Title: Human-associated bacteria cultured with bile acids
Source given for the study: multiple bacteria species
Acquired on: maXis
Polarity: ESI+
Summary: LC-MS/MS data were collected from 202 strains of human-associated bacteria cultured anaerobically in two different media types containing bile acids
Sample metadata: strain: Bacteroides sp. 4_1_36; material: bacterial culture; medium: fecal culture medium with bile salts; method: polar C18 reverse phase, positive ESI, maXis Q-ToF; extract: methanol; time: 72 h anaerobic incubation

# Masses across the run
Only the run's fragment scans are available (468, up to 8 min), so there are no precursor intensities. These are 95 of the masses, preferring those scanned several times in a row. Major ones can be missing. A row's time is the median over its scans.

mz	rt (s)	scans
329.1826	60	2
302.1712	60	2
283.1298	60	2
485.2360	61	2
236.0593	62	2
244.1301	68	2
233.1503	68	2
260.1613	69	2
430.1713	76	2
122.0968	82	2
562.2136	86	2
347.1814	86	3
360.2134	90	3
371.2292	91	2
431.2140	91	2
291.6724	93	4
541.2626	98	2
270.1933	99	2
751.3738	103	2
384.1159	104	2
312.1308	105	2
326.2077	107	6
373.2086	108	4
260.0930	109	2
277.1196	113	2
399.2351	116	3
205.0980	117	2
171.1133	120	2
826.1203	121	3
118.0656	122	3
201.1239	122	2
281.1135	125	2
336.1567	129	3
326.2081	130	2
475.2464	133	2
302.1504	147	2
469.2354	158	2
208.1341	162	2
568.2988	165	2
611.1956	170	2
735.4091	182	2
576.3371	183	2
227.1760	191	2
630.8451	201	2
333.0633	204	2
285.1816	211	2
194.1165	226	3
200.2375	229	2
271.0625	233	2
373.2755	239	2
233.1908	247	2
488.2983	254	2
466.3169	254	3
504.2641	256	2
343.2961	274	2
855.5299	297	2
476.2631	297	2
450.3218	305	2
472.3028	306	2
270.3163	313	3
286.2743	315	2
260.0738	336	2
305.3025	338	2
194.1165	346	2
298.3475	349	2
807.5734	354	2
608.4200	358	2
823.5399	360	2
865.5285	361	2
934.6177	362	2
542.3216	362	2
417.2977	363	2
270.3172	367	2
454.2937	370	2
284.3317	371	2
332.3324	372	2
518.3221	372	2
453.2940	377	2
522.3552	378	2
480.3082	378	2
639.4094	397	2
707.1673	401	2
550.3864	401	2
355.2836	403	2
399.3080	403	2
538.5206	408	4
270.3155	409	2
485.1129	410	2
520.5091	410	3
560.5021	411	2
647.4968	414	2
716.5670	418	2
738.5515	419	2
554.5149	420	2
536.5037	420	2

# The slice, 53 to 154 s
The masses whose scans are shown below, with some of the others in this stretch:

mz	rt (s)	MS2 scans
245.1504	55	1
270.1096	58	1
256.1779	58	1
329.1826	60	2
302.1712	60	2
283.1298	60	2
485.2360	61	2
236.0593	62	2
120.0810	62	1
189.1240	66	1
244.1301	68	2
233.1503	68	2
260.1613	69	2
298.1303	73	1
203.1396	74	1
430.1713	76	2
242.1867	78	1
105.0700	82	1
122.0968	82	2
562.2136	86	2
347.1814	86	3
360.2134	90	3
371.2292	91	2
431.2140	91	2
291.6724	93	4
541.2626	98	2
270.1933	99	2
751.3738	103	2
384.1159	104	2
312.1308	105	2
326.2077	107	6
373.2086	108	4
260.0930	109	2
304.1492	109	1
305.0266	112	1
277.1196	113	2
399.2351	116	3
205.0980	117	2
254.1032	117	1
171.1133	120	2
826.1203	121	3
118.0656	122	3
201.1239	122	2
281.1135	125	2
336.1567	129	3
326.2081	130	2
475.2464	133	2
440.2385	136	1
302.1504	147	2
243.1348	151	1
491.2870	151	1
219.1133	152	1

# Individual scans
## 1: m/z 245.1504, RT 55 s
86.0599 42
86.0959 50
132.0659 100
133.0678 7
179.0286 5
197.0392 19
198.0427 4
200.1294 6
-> Ion C11H21N2O4+, likely [M+H]+ of C11H20N2O4; structure open. (p = 0.97).
Fragment ions: 86.0599 = C4H8NO+ loss of C7H13NO3; 86.0959 = C5H12N+ loss of C6H9NO4; 132.0659 = C5H10NO3+ loss of C6H11NO; 200.1294 = C10H18NO3+ loss of CH3NO
Chance of each structure for C11H20N2O4 [M+H]+: CC(C)CC(N)C(=O)N1CC(O)CC1C(=O)O: 33%; isoleucyl-hydroxyproline, CCC(C)C(N)C(=O)N1CC(O)CC1C(=O)O: 10%; something else: 57%

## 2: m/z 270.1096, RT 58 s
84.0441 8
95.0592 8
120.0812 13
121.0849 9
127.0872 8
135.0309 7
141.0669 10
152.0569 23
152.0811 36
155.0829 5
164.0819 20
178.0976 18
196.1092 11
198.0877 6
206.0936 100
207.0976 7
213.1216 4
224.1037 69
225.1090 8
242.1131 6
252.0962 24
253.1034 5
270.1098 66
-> The ion is C11H16N3O5+. (p = 0.99).
Fragment ions: 84.0441 = C4H6NO+ loss of C7H10N2O4; 120.0812 = C8H10N+ loss of C3H6N2O5; 127.0872 = C6H11N2O+ loss of C5H5NO4; 141.0669 = C6H9N2O2+ loss of C5H7NO3; 152.0811 = C7H10N3O+ loss of C4H6O4; 164.0819 = C8H10N3O+ loss of C3H6O4; 178.0976 = C9H12N3O+ loss of C2H4O4; 196.1092 = C9H14N3O2+ loss of C2H2O3; 198.0877 = C8H12N3O3+ loss of C3H4O2; 206.0936 = C10H12N3O2+ loss of CH2O2 + H2O; 224.1037 = C10H14N3O3+ loss of CH2O2; 242.1131 = C10H16N3O4+ loss of CO; 270.1098 = precursor

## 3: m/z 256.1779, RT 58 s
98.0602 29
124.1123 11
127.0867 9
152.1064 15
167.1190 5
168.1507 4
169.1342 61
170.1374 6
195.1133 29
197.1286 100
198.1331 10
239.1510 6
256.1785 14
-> Ion C11H22N5O2+, likely [M+H]+ of C11H21N5O2; structure open. (p = 0.98).
Fragment ions: 98.0602 = C5H8NO+ loss of C6H14N4O; 124.1123 = C8H14N+ loss of C3H8N4O2; 127.0867 = C6H11N2O+ loss of C5H11N3O; 152.1064 = C9H14NO+ loss of C2H8N4O; 167.1190 = C9H15N2O+ loss of C2H7N3O; 168.1507 = C9H18N3+ loss of C2H4N2O2; 169.1342 = C9H17N2O+ loss of C2H5N3O; 195.1133 = C10H15N2O2+ loss of CH7N3; 197.1286 = C10H17N2O2+ loss of CH5N3; 239.1510 = C11H19N4O2+ loss of NH3; 256.1785 = precursor
Chance of each structure for C11H21N5O2 [M+H]+: CC(C)C1NC(=O)C(CCCNC(=N)N)NC1=O (in silico): 17%; something else: 83%

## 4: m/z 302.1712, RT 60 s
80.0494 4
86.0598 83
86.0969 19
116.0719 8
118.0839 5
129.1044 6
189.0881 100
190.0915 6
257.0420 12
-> Ion C13H24N3O5+, likely [M+H]+ of C13H23N3O5; structure open. (p = 0.94). Likely class: Carboxylic acids and derivatives.
Fragment ions: 80.0494 = C5H6N+; 86.0598 = C4H8NO+; 86.0969 = C5H12N+; 189.0881 = C7H13N2O4+ loss of C6H11NO
Chance of each structure for C13H23N3O5 [M+H]+: CC(C)CC(N)C(=O)N1CC(O)CC1C(=O)NCC(=O)O (in silico): 9%; CCC(C)C(N)C(=O)N1CC(O)CC1C(=O)NCC(=O)O (in silico): 6%; something else: 85%

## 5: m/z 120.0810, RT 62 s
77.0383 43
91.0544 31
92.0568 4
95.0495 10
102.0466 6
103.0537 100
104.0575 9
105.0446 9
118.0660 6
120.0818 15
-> The ion is C8H10N+. Possibly formed in the source. (p = 1.00).
Fragment ions: 77.0383 = C6H5+ loss of C2H5N; 91.0544 = C7H7+ loss of CH3N; 103.0537 = C8H7+ loss of NH3; 120.0818 = precursor

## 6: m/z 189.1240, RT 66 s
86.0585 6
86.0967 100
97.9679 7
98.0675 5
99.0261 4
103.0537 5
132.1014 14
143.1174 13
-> The ion is C8H17N2O3+. Possibly formed in the source. (p = 1.00).
Fragment ions: 86.0967 = C5H12N+ loss of C3H5NO3; 132.1014 = C6H14NO2+ loss of C2H3NO; 143.1174 = C7H15N2O+ loss of CH2O2

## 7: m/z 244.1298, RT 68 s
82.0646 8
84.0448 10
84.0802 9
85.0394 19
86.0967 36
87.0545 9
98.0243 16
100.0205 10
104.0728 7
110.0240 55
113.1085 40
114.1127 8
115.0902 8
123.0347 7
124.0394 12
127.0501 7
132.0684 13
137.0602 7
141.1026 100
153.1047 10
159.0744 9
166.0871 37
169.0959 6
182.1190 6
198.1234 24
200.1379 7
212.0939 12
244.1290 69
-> The ion is C10H18N3O4+. (p = 0.92).
Fragment ions: 82.0646 = C5H8N+ loss of C5H10N2O4; 84.0448 = C4H6NO+ loss of C6H12N2O3; 84.0802 = C5H10N+ loss of C5H8N2O4; 85.0394 = C3H5N2O+ loss of C7H13NO3; 86.0967 = C5H12N+ loss of C5H6N2O4; 87.0545 = C3H7N2O+ loss of C7H11NO3; 98.0243 = C4H4NO2+ loss of C6H14N2O2; 110.0240 = C5H4NO2+ loss of C5H14N2O2; 113.1085 = C6H13N2+ loss of C4H5NO4; 124.0394 = C6H6NO2+ loss of C4H12N2O2; 127.0501 = C5H7N2O2+ loss of C5H11NO2; 132.0684 = C8H8N2+•; 137.0602 = C8H9O2+ loss of C2H9N3O2; 141.1026 = C7H13N2O+ loss of C3H5NO3; 166.0871 = C9H12NO2+ loss of CH6N2O2; 198.1234 = C9H16N3O2+ loss of CH2O2; 244.1290 = precursor

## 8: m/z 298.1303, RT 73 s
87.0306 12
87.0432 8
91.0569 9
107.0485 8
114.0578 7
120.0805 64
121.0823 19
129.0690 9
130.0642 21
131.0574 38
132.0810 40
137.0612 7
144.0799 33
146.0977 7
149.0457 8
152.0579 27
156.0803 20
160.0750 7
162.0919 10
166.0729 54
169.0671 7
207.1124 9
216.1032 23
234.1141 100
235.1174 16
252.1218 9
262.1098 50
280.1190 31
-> Ion C14H20NO6+, likely [M+H]+ of C14H19NO6; structure open. (p = 0.95).
Fragment ions: 87.0432 = C4H7O2+; 107.0485 = C7H7O+ loss of C7H13NO5; 120.0805 = C8H10N+ loss of C6H10O6; 129.0690 = C10H9+ loss of C4H11NO6; 132.0810 = C9H10N+ loss of C5H10O6; 144.0799 = C10H10N+ loss of C4H10O6; 146.0977 = C10H12N+ loss of C4H8O6; 149.0457 = C5H9O5+ loss of C9H11NO; 156.0803 = C11H10N+; 160.0750 = C10H10NO+ loss of C4H10O5; 162.0919 = C10H12NO+ loss of C4H8O5; 216.1032 = C13H14NO2+; 234.1141 = C13H16NO3+ loss of CH2O2 + H2O; 252.1218 = C13H18NO4+ loss of CH2O2; 280.1190 = C14H18NO5+ loss of H2O
Chance of each structure for C14H19NO6 [M+H]+: O=C(O)C(Cc1ccccc1)NCC1(O)OCC(O)C1O: 28%; O=CC(NC(Cc1ccccc1)C(=O)O)C(O)C(O)CO (in silico): 5%; O=C(O)C(Cc1ccccc1)N=CC(O)C(O)C(O)CO (in silico): 3%; something else: 64%

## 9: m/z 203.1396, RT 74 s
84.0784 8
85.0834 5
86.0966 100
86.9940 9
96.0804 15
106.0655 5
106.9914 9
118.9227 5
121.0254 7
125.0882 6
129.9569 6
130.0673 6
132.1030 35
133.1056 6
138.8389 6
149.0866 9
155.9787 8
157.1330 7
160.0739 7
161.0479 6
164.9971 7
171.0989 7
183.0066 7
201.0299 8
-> Ion C9H19N2O3+, likely [M+H]+ of C9H18N2O3; structure open. (p = 0.94).
Fragment ions: 86.0966 = C5H12N+ loss of C4H7NO3; 96.0804 = C6H10N+ loss of C3H9NO3; 106.0655 = C7H8N+; 132.1030 = C6H14NO2+ loss of C3H5NO; 157.1330 = C8H17N2O+ loss of CH2O2
Chance of each structure for C9H18N2O3 [M+H]+: Ala-Leu, CC(C)CC(NC(=O)C(C)N)C(=O)O: 26%; Ala-Ile, CCC(C)C(NC(=O)C(C)N)C(=O)O: 24%; Leu-ala, CC(C)CC(N)C(=O)NC(C)C(=O)O: 4%; something else: 46%

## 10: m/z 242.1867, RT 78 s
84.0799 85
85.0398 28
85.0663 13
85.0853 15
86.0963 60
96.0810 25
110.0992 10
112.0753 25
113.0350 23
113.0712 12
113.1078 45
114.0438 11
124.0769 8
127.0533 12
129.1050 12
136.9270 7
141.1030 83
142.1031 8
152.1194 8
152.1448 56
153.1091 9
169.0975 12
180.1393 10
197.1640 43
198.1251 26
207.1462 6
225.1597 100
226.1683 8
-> The ion is C12H24N3O2+. (p = 0.98).
Fragment ions: 84.0799 = C5H10N+ loss of C7H14N2O2; 85.0398 = C3H5N2O+ loss of C9H19NO; 86.0963 = C5H12N+ loss of C7H12N2O2; 96.0810 = C6H10N+ loss of C6H14N2O2; 112.0753 = C6H10NO+ loss of C6H14N2O; 113.0350 = C4H5N2O2+ loss of C8H19N; 113.0712 = C5H9N2O+ loss of C7H15NO; 113.1078 = C6H13N2+ loss of C6H11NO2; 124.0769 = C7H10NO+ loss of C5H14N2O; 127.0533 = C10H7+; 141.1030 = C7H13N2O+ loss of C5H11NO; 152.1194 = C8H14N3+ loss of C4H10O2; 169.0975 = C8H13N2O2+ loss of C4H11N; 180.1393 = C11H18NO+ loss of CH6N2O; 197.1640 = C11H21N2O+ loss of CH3NO; 198.1251 = C9H16N3O2+ loss of C3H8; 225.1597 = C12H21N2O2+ loss of NH3

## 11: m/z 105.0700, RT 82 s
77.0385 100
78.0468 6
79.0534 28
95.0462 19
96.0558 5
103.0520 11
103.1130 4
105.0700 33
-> The ion is C8H9+. (p = 1.00).
Fragment ions: 77.0385 = C6H5+ loss of C2H4; 79.0534 = C6H7+ loss of C2H2; 105.0700 = precursor

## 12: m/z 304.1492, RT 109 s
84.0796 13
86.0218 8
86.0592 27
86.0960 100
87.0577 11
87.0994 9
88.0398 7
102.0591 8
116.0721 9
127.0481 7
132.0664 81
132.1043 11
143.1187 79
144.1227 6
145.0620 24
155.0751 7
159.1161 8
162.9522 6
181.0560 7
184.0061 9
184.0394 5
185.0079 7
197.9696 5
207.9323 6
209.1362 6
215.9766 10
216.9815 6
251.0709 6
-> Ion C12H22N3O6+, likely [M+H]+ of C12H21N3O6; structure open. (p = 0.93).
Fragment ions: 86.0592 = C4H8NO+; 86.0960 = C5H12N+; 88.0398 = C3H6NO2+; 132.0664 = C5H10NO3+ loss of C7H12N2O3; 143.1187 = C7H15N2O+ loss of C5H7NO5; 145.0620 = C5H9N2O3+ loss of C7H13NO3

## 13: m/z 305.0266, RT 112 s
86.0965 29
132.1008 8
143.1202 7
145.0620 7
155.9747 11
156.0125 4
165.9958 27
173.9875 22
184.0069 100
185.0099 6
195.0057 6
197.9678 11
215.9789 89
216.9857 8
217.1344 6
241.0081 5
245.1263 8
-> Ion C10H13N2O5S2+, likely [M+H]+ of C10H12N2O5S2; structure open. (p = 0.95).
Fragment ions: 145.0620 = C5H9N2O3+ loss of C5H4O2S2; 156.0125 = C6H6NO2S+ loss of C4H7NO3S; 165.9958 = C7H4NO2S+ loss of C3H9NO3S; 184.0069 = C7H6NO3S+ loss of C3H7NO2S; 195.0057 = C8H7N2S2+ loss of C2H6O5; 197.9678 = C7H4NO2S2+ loss of C3H9NO3; 215.9789 = C7H6NO3S2+ loss of C3H7NO2
Chance of each structure for C10H12N2O5S2 [M+H]+: NC(CSCCC(=O)c1nc(C(=O)O)cs1)C(=O)O (in silico): 22%; something else: 78%

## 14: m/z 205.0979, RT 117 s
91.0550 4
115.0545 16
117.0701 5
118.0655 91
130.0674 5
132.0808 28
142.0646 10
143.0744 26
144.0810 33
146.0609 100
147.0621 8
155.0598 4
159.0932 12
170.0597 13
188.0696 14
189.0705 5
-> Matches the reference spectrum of Tryptophan. Formula C11H12N2O2, ion [M+H]+, structure [nH]1cc(CC(N)C(=O)O)c2ccccc12. Stereochemistry is not determined.
Fragment ions: 91.0550 = C7H7+ loss of C4H6N2O2; 115.0545 = C9H7+ loss of C2H6N2O2; 117.0701 = C9H9+ loss of C2H4N2O2; 118.0655 = C8H8N+ (piece *c1c[nH]c2ccccc12); 132.0808 = C9H10N+ (piece *Cc1c[nH]c2ccccc12); 142.0646 = C10H8N+ loss of CH5NO2; 144.0810 = C10H10N+ loss of CH3NO2; 146.0609 = C9H8NO+ loss of C2H5NO; 170.0597 = C11H8NO+ loss of H2O + NH3; 188.0696 = C11H10NO2+ loss of NH3

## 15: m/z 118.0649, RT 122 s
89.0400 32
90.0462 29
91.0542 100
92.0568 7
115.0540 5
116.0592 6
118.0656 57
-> The ion is C8H8N+. (p = 1.00).
Fragment ions: 90.0462 = C7H6+•; 91.0542 = C7H7+ loss of HCN

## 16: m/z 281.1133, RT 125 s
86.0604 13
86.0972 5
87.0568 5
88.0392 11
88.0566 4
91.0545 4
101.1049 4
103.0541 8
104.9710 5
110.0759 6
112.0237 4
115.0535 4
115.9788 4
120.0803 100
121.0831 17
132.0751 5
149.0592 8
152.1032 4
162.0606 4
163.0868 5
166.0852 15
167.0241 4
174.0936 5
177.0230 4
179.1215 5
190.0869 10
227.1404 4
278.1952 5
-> Ion C13H17N2O5+, likely [M+H]+ of C13H16N2O5; structure open. (p = 0.98).
Fragment ions: 86.0604 = C4H8NO+ loss of C9H9NO4; 86.0972 = C5H12N+ loss of C8H5NO5; 88.0392 = C3H6NO2+ loss of C10H11NO3; 91.0545 = C7H7+ loss of C6H10N2O5; 103.0541 = C8H7+ loss of C5H10N2O5; 112.0237 = CH6NO5+ loss of C12H11N; 115.0535 = C9H7+ loss of C4H10N2O5; 120.0803 = C8H10N+ loss of C5H7NO5; 149.0592 = C9H9O2+ loss of C4H8N2O3; 163.0868 = C9H11N2O+ loss of C4H6O4; 190.0869 = C11H12NO2+ loss of C2H5NO3

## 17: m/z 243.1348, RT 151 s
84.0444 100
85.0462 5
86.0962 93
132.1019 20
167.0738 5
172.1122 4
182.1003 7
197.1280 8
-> The ion is C11H19N2O4+. (p = 1.00). Likely class: Carboxylic acids and derivatives.
Fragment ions: 84.0444 = C4H6NO+ loss of C7H13NO3; 86.0962 = C5H12N+ loss of C6H7NO4; 132.1019 = C6H14NO2+ loss of C5H5NO2; 197.1280 = C10H17N2O2+ loss of CH2O2

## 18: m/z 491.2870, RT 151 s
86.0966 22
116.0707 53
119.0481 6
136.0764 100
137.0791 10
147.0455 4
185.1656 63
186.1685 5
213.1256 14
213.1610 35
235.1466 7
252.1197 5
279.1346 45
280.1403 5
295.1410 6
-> Ion C25H39N4O6+, likely [M+H]+ of C25H38N4O6; structure open. (p = 0.98).
Fragment ions: 86.0966 = C5H12N+; 116.0707 = C5H10NO2+; 136.0764 = C8H10NO+; 185.1656 = C10H21N2O+; 213.1256 = C13H15N3+•; 213.1610 = C11H21N2O2+; 252.1197 = C8H18N3O6+; 279.1346 = C14H19N2O4+; 295.1410 = C13H19N4O4+ loss of C12H20O2
Chance of each structure for C25H38N4O6 [M+H]+: CC(C)CC(N)C(=O)NC(C(=O)NC(Cc1ccc(O)cc1)C(=O)N1CCCC1C(=O)O)C(C)C (in silico): 8%; CCC(C)C(N)C(=O)NC(C(=O)NC(Cc1ccc(O)cc1)C(=O)N1CCCC1C(=O)O)C(C)C (in silico): 3%; something else: 89%

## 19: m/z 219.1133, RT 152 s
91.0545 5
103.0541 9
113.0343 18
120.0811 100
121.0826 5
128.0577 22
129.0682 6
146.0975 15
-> Ion C12H15N2O2+, likely [M+H]+ of C12H14N2O2; structure open. (p = 0.95). Likely class: Carboxylic acids and derivatives.
Fragment ions: 91.0545 = C7H7+ loss of C5H8N2O2; 103.0541 = C8H7+ loss of C4H8N2O2; 113.0343 = C4H5N2O2+ loss of C8H10; 120.0811 = C8H10N+ loss of C4H5NO2; 146.0975 = C10H12N+ loss of C2H3NO2
Chance of each structure for C12H14N2O2 [M+H]+: Cyclo(L-Phe-Ala), CC1NC(=O)C(Cc2ccccc2)NC1=O: 45%; something else: 55%

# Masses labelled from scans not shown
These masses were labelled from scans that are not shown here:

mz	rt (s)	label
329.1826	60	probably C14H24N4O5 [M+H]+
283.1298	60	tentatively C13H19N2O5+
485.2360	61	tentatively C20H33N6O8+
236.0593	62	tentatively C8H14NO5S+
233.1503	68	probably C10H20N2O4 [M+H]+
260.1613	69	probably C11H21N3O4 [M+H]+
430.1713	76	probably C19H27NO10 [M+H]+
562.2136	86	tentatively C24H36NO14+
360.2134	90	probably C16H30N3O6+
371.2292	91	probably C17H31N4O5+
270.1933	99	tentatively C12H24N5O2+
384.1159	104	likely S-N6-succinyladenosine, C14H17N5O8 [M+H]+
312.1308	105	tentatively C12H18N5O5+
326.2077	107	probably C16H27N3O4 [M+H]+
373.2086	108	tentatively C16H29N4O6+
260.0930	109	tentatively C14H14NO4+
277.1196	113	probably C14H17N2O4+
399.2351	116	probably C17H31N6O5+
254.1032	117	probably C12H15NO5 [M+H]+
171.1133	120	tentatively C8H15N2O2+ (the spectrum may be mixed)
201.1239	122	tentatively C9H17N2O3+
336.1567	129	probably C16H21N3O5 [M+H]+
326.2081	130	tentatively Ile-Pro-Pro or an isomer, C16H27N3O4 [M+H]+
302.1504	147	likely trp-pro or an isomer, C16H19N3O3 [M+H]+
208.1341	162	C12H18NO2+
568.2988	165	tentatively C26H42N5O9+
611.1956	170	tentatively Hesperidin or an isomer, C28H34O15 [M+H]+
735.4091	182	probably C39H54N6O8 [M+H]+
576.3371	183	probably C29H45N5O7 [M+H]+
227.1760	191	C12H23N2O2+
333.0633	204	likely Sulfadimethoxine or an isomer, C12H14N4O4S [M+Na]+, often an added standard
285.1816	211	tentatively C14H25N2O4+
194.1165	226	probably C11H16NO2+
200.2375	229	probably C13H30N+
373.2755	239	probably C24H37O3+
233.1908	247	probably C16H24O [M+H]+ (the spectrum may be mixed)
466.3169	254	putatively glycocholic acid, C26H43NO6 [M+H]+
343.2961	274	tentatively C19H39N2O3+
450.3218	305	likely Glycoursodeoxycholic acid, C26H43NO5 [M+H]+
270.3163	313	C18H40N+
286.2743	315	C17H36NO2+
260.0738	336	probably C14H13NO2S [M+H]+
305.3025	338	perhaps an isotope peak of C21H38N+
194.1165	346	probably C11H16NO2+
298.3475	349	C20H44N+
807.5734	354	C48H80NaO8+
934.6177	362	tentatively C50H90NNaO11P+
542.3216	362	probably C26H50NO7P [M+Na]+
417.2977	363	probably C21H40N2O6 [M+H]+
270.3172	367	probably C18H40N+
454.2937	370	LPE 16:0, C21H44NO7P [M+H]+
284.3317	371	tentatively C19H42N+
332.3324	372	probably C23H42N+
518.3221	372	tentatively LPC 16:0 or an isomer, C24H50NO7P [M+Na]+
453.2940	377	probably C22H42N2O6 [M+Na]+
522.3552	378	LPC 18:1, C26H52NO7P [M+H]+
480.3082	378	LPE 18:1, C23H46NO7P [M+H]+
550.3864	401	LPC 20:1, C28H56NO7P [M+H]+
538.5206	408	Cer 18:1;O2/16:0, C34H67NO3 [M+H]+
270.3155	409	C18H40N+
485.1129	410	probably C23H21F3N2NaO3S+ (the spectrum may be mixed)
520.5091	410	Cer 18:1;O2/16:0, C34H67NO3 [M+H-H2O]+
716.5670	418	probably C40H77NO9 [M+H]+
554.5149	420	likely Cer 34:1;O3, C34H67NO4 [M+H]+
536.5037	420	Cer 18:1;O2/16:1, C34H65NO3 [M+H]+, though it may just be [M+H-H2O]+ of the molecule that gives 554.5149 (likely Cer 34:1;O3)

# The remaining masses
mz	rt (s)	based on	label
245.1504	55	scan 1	probably C11H20N2O4 [M+H]+
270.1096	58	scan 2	C11H16N3O5+
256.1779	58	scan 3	probably C11H21N5O2 [M+H]+
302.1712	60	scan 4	probably C13H23N3O5 [M+H]+
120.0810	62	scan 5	C8H10N+
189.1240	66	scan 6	C8H17N2O3+
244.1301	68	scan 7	C10H18N3O4+
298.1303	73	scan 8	probably C14H19NO6 [M+H]+
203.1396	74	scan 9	probably C9H18N2O3 [M+H]+
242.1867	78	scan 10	C12H24N3O2+
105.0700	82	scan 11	C8H9+
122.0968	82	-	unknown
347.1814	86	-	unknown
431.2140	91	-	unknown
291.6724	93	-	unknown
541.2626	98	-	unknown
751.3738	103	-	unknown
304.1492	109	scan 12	probably C12H21N3O6 [M+H]+
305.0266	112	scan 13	probably C10H12N2O5S2 [M+H]+
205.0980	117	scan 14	putatively Tryptophan, C11H12N2O2 [M+H]+
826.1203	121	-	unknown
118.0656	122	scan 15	C8H8N+
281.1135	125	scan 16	probably C13H16N2O5 [M+H]+
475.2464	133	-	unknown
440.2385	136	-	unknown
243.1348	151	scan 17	C11H19N2O4+
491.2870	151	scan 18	probably C25H38N4O6 [M+H]+
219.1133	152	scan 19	probably C12H14N2O2 [M+H]+
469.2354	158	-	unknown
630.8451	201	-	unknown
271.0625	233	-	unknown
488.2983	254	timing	probably [M+Na]+ of the molecule that gives 466.3169 (putatively glycocholic acid)
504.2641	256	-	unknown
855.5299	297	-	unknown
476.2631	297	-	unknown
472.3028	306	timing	probably [M+Na]+ of the molecule that gives 450.3218 (likely Glycoursodeoxycholic acid)
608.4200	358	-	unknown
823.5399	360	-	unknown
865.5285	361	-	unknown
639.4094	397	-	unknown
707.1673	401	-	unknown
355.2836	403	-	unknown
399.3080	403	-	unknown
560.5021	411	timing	probably [M+Na]+ of the molecule that gives 538.5206 (Cer 18:1;O2/16:0)
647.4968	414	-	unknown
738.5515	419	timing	probably [M+Na]+ of the molecule that gives 716.5670 (C40H77NO9)

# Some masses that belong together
- At 254 s, 2 masses probably come from one molecule, putatively glycocholic acid (C26H43NO6): 466.3169 [M+H]+ and 488.2983 [M+Na]+.
- At 305 s, 2 masses probably come from one molecule, likely Glycoursodeoxycholic acid (C26H43NO5): 450.3218 [M+H]+ and 472.3028 [M+Na]+.
- At 408 s, 2 masses probably come from one molecule, Cer 18:1;O2/16:0 (C34H67NO3): 538.5206 [M+H]+ and 560.5021 [M+Na]+.
- At 418 s, 2 masses probably come from one molecule, C40H77NO9: 716.5670 [M+H]+ and 738.5515 [M+Na]+.